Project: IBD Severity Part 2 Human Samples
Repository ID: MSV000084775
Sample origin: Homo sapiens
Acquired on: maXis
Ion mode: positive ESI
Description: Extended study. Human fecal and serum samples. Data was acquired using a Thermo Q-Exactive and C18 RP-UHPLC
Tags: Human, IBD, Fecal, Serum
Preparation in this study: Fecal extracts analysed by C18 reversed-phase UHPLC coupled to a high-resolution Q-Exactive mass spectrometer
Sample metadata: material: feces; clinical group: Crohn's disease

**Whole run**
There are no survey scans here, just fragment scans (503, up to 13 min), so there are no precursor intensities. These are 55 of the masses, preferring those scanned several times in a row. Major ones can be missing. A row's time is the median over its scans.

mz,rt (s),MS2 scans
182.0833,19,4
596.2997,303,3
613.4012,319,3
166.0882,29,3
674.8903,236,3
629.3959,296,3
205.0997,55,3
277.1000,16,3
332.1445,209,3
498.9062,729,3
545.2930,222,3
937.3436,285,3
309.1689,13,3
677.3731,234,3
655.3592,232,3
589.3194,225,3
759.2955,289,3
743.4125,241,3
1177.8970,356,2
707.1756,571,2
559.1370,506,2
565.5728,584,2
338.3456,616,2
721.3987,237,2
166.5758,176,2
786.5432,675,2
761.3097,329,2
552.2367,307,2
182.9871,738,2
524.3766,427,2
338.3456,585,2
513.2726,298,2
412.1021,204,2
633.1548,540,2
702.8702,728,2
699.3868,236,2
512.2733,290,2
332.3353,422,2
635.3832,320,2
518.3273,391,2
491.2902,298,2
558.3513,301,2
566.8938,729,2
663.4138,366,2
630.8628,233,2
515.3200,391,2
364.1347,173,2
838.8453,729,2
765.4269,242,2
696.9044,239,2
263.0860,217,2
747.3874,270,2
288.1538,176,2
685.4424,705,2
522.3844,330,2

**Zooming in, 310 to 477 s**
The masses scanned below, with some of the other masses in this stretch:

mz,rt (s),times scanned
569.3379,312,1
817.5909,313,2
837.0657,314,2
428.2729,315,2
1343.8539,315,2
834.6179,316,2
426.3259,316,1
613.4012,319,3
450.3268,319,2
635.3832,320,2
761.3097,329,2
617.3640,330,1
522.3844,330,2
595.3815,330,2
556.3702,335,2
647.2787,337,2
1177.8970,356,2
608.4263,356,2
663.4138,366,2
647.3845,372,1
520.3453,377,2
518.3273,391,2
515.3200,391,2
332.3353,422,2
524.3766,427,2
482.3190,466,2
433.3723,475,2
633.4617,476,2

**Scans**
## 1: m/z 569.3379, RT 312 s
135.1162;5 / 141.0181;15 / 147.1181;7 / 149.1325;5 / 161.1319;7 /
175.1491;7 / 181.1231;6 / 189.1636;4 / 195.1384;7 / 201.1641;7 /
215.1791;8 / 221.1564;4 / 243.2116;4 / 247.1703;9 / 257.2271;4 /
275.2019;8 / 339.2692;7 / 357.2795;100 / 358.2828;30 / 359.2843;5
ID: Likely CC(CCC(=O)O)C1CCC2C3C(O)CC4CC(OC5OC(C(=O)O)C(O)C(O)C5O)CCC4(C)C3CCC12C or a close isomer (C30H48O10, [M+H]+). Confidence 0.84. Likely class: Steroids and steroid derivatives.
Fragment ions: 135.1162 C10H15+; 141.0181 C6H5O4+; 149.1325 C11H17+; 161.1319 C12H17+; 175.1491 C13H19+; 181.1231 C11H17O2+; 189.1636 C14H21+; 195.1384 C12H19O2+; 201.1641 C15H21+; 215.1791 C16H23+; 243.2116 C18H27+; 247.1703 C16H23O2+; 257.2271 C19H29+; 275.2019 C18H27O2+; 339.2692 C24H35O+; 357.2795 C24H37O2+

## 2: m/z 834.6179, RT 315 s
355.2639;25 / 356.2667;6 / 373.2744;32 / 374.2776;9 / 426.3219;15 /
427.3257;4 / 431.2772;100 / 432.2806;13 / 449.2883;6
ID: Ion formula probably C48H84NO10+. Confidence 0.88. Likely class: Steroids and steroid derivatives. This scan alone may not settle the call.
Fragment ions: 355.2639 C24H35O2+; 426.3219 C24H44NO5+; 431.2772 C26H39O5+; 449.2883 C26H41O6+

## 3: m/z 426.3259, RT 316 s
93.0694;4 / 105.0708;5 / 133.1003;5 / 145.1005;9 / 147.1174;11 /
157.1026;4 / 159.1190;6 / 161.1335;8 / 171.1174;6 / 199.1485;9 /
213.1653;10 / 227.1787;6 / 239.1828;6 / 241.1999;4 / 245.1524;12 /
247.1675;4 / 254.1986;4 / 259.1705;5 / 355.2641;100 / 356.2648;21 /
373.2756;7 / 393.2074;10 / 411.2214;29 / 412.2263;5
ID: cholic acid, CC(CCC(=O)O)C1CCC2C3C(O)CC4CC(O)CCC4(C)C3CC(O)C12C or a close isomer (C24H40O5, [M+NH4]+). Confidence 0.99. Likely class: Steroids and steroid derivatives.
Fragment ions: 93.0694 C7H9+; 105.0708 C8H9+; 133.1003 C10H13+; 145.1005 C11H13+; 147.1174 C11H15+; 161.1335 C12H17+; 171.1174 C13H15+; 199.1485 C15H19+; 227.1787 C17H23+; 355.2641 C24H35O2+; 373.2756 C24H37O3+ loss of 2 H2O + NH3
Ranked candidates for C24H40O5 [M+NH4]+: 0.28 cholic acid, CC(CCC(=O)O)C1CCC2C3C(O)CC4CC(O)CCC4(C)C3CC(O)C12C; 0.07 CC(CCC(=O)O)C1C(O)CC2C3C(O)CC4CCCCC4(C)C3CC(O)C21C; 0.07 CC(CCC(=O)O)C1CC(O)C2C3CCC4CC(O)CCC4(C)C3C(O)CC12C; 0.06 1,3,12-Trihydroxycholan-24-oic acid, CC(CCC(=O)O)C1CCC2C3CCC4CC(O)CC(O)C4(C)C3CC(O)C12C; 0.06 avicholic acid, CC(CCC(=O)O)C1C(O)CC2C3C(O)CC4CC(O)CCC4(C)C3CCC21C; 0.46 none of these

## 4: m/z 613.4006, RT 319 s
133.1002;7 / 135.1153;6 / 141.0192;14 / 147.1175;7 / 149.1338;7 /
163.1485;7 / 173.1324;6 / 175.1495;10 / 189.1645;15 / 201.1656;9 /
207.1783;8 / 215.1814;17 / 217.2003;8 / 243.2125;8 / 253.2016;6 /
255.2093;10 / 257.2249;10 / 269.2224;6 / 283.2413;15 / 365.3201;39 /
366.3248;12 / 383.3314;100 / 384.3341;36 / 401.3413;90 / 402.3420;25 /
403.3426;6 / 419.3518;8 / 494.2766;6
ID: Ion formula probably C33H57O10+. Confidence 0.79. Likely class: Steroids and steroid derivatives.
Fragment ions: 133.1002 C10H13+; 135.1153 C10H15+; 141.0192 C6H5O4+; 147.1175 C11H15+; 163.1485 C12H19+; 173.1324 C13H17+; 189.1645 C14H21+; 255.2093 C19H27+; 257.2249 C19H29+; 269.2224 C20H29+; 283.2413 C21H31+; 383.3314 C27H43O+; 401.3413 C27H45O2+; 419.3518 C27H47O3+

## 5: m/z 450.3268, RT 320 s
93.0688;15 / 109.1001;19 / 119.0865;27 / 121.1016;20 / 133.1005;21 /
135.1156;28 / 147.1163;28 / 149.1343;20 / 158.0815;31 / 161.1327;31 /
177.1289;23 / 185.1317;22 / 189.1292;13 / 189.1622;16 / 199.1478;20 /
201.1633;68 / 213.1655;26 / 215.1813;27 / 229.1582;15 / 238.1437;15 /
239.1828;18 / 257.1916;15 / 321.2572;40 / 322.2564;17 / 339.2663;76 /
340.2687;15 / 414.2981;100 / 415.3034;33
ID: [M+H]+ of C26H43NO5, probably Glycoursodeoxycholic acid, CC(CCC(=O)NCC(=O)O)C1CCC2C3C(O)CC4CC(O)CCC4(C)C3CCC12C. Confidence 0.82. Likely class: Steroids and steroid derivatives.
Fragment ions: 93.0688 C7H9+; 109.1001 C8H13+; 119.0865 C9H11+; 121.1016 C9H13+; 133.1005 C10H13+; 135.1156 C10H15+; 147.1163 C11H15+; 158.0815 C7H12NO3+ (piece *C(C)CCC(=O)NCC(=O)O); 161.1327 C12H17+; 185.1317 C14H17+; 189.1622 C14H21+; 199.1478 C15H19+; 201.1633 C15H21+; 229.1582 C16H21O+; 238.1437 C13H20NO3+; 257.1916 C18H25O+; 321.2572 C24H33+; 322.2564 C16H36NO5+; 339.2663 C24H35O+; 414.2981 C26H40NO3+ loss of 2 H2O
Ranked candidates for C26H43NO5 [M+H]+: 0.82 Glycoursodeoxycholic acid, CC(CCC(=O)NCC(=O)O)C1CCC2C3C(O)CC4CC(O)CCC4(C)C3CCC12C; 0.03 glycodeoxycholic acid, CC(CCC(=O)NCC(=O)O)C1CCC2C3CCC4CC(O)CCC4(C)C3CC(O)C12C; 0.15 none of these

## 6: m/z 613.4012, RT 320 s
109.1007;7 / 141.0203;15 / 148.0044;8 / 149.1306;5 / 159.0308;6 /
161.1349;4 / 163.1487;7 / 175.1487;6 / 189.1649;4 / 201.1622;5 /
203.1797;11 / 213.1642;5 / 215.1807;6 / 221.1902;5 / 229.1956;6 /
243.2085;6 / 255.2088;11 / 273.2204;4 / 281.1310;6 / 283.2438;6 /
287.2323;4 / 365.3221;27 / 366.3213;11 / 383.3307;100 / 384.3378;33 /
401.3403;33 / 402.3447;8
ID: Tentatively cholestane-3,7,12,25-tetrol-3-glucuronide, CC(CCCC(C)(C)O)C1CCC2C3C(O)CC4CC(OC5OC(C(=O)O)C(O)C(O)C5O)CCC4(C)C3CC(O)C12C or a related isomer (C33H56O10, [M+H]+). Confidence 0.51. Likely class: Steroids and steroid derivatives.
Fragment ions: 109.1007 C8H13+; 149.1306 C11H17+; 163.1487 C12H19+; 175.1487 C13H19+; 189.1649 C14H21+; 201.1622 C15H21+; 203.1797 C15H23+; 213.1642 C16H21+; 215.1807 C16H23+; 221.1902 C15H25O+; 229.1956 C17H25+; 243.2085 C18H27+; 255.2088 C19H27+; 273.2204 C19H29O+; 281.1310 C22H17+; 283.2438 C21H31+; 287.2323 C20H31O+; 383.3307 C27H43O+; 401.3403 C27H45O2+
Ranked candidates for C33H56O10 [M+H]+: 0.19 cholestane-3,7,12,25-tetrol-3-glucuronide, CC(CCCC(C)(C)O)C1CCC2C3C(O)CC4CC(OC5OC(C(=O)O)C(O)C(O)C5O)CCC4(C)C3CC(O)C12C; 0.81 none of these

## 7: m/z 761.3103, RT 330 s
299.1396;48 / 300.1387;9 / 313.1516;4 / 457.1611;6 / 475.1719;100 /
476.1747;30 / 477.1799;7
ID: Ion C39H45N4O12+, likely [M+H]+ of C39H44N4O12; structure open. Confidence 0.89. Likely class: Tetrapyrroles and derivatives.
Ranked candidates for C39H44N4O12 [M+H]+: 0.22 Bilirubin glucuronide, C=CC1=C(C)C(=Cc2[nH]c(Cc3[nH]c(C=C4NC(=O)C(C)=C4C=C)c(C)c3CCC(=O)O)c(CCC(=O)OC3OC(C(=O)O)C(O)C(O)C3O)c2C)NC1=O; 0.13 mono(glucosyluronic acid)bilirubin, C=CC1=C(C)C(=Cc2[nH]c(Cc3[nH]c(C=C4NC(=O)C(C)=C4C=C)c(C)c3CCC(=O)OC3OC(C(=O)O)C(O)C(O)C3O)c(CCC(=O)O)c2C)NC1=O; 0.12 C=CC1=C(C)C(=Cc2[nH]c(Cc3[nH]c(C=C4NC(=O)C(C)=C4C=C)c(C)c3CCC(=O)O)c(CCC(=O)OC3C(O)OC(C(=O)O)C(O)C3O)c2C)NC1=O; 0.04 C=CC1=C(C)C(=Cc2[nH]c(Cc3[nH]c(C=C4NC(=O)C(C)=C4C=C)c(C)c3CCC(=O)OC3C(O)C(O)OC(C(=O)O)C3O)c(CCC(=O)O)c2C)NC1=O; 0.03 C=CC1=C(C)C(=Cc2[nH]c(Cc3[nH]c(C=C4NC(=O)C(C)=C4C=C)c(C)c3CCC(=O)O)c(CCC(=O)OC3C(O)C(O)OC(C(=O)O)C3O)c2C)NC1=O; 0.46 none of these

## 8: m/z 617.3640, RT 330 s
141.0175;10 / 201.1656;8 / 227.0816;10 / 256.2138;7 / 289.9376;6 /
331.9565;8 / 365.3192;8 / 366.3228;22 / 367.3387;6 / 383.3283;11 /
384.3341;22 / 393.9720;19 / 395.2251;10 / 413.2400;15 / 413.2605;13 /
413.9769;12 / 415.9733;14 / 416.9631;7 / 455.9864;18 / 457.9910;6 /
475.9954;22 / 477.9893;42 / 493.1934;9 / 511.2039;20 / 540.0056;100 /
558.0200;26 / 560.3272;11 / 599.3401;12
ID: Ion formula C35H50N2NaO6+; adduct and structure open. Another ion of the same compound would help confirm this. Some main peaks are unassigned, so the spectrum may be mixed.

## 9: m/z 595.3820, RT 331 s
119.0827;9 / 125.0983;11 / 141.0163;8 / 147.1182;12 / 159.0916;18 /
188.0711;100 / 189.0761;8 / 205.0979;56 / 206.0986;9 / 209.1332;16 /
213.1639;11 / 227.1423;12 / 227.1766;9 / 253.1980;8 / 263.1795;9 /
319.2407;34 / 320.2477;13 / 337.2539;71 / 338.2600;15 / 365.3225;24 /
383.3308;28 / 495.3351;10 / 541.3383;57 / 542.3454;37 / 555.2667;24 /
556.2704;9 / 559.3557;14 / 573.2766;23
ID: [M+H]+ of C35H50N2O6; best candidate, uncertain: Trp-CA, CC(CCC(=O)NC(Cc1c[nH]c2ccccc12)C(=O)O)C1CCC2C3C(O)CC4CC(O)CCC4(C)C3CC(O)C12C. Confidence 0.65. Likely class: Steroids and steroid derivatives. This scan alone may not settle the call.
Fragment ions: 119.0827 C4H11N2O2+; 141.0163 C6H5O4+; 159.0916 C10H11N2+; 188.0711 C11H10NO2+; 209.1332 C16H17+; 213.1639 C16H21+; 227.1423 C16H19O+; 263.1795 C20H23+; 319.2407 C24H31+; 365.3225 C27H41+; 383.3308 C27H43O+; 541.3383 C35H45N2O3+ loss of 3 H2O; 542.3454 C32H48NO6+ loss of C3H3N; 559.3557 C35H47N2O4+ loss of 2 H2O
Ranked candidates for C35H50N2O6 [M+H]+: 0.65 Trp-CA, CC(CCC(=O)NC(Cc1c[nH]c2ccccc12)C(=O)O)C1CCC2C3C(O)CC4CC(O)CCC4(C)C3CC(O)C12C; 0.35 none of these

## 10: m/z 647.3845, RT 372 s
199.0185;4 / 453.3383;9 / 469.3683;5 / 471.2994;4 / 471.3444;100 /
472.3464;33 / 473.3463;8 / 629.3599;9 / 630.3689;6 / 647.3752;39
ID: Ion C34H56NaO10+, likely [M+Na]+ of C34H56O10; structure open. Confidence 0.85.
Fragment ions: 469.3683 C31H49O3+; 629.3599 C34H54NaO9+ loss of H2O; 647.3752 C34H56NaO10+ precursor

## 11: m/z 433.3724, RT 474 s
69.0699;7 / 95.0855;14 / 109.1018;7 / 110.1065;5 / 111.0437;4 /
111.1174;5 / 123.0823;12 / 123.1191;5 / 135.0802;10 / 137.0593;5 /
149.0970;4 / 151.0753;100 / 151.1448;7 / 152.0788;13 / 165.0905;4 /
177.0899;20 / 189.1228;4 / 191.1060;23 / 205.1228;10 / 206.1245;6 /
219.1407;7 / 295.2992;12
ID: Ion C28H49O3+, likely [M+H]+ of C28H48O3; structure open. Confidence 0.89. Likely class: Prenol lipids.
Fragment ions: 69.0699 C5H9+; 95.0855 C7H11+; 109.1018 C8H13+; 111.0437 C6H7O2+; 111.1174 C8H15+; 135.0802 C9H11O+; 137.0593 C8H9O2+; 149.0970 C10H13O+; 151.0753 C9H11O2+; 165.0905 C10H13O2+; 177.0899 C11H13O2+; 191.1060 C12H15O2+; 205.1228 C13H17O2+; 295.2992 C20H39O+

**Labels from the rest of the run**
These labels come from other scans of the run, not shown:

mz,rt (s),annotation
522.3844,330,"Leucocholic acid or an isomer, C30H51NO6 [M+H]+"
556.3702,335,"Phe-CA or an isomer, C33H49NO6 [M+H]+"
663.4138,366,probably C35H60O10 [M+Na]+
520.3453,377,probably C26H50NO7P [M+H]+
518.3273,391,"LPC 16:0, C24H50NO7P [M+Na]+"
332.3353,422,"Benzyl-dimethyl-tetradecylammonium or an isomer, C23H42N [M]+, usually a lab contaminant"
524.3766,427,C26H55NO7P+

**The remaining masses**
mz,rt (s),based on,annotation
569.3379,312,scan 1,"likely CC(CCC(=O)O)C1CCC2C3C(O)CC4CC(OC5OC(C(=O)O)C(O)C(O)C5O)CCC4(C)C3CCC12C or an isomer, C30H48O10 [M+H]+"
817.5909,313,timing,probably [2M+H]+ of the molecule that gives 426.3259 (cholic acid or an isomer)
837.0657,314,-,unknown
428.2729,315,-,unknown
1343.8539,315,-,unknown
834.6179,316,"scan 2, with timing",probably [2M+NH4]+ of the molecule that gives 426.3259 (cholic acid or an isomer)
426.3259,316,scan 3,"cholic acid or an isomer, C24H40O5 [M+NH4]+"
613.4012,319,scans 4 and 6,"tentatively cholestane-3,7,12,25-tetrol-3-glucuronide or an isomer, C33H56O10 [M+H]+"
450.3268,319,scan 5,"likely Glycoursodeoxycholic acid, C26H43NO5 [M+H]+"
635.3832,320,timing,"probably [M+Na]+ of the molecule that gives 613.4012 (tentatively cholestane-3,7,12,25-tetrol-3-glucuronide or an isomer)"
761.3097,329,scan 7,probably C39H44N4O12 [M+H]+
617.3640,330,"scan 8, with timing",probably [M+Na]+ of the molecule that gives 595.3815 (tentatively Trp-CA)
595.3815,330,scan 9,"tentatively Trp-CA, C35H50N2O6 [M+H]+"
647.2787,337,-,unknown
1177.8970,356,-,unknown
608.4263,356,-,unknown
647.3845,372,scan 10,probably C34H56O10 [M+Na]+
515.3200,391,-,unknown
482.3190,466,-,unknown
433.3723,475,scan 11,probably C28H48O3 [M+H]+
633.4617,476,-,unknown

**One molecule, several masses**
- At 316 s, 3 masses probably come from one molecule, cholic acid or an isomer (C24H40O5): 426.3259 [M+NH4]+, 817.5909 [2M+H]+ and 834.6179 [2M+NH4]+.
- At 319 s, 2 masses probably come from one molecule, tentatively cholestane-3,7,12,25-tetrol-3-glucuronide or an isomer (C33H56O10): 613.4012 [M+H]+ and 635.3832 [M+Na]+.
- At 330 s, 2 masses probably come from one molecule, tentatively Trp-CA (C35H50N2O6): 595.3815 [M+H]+ and 617.3640 [M+Na]+.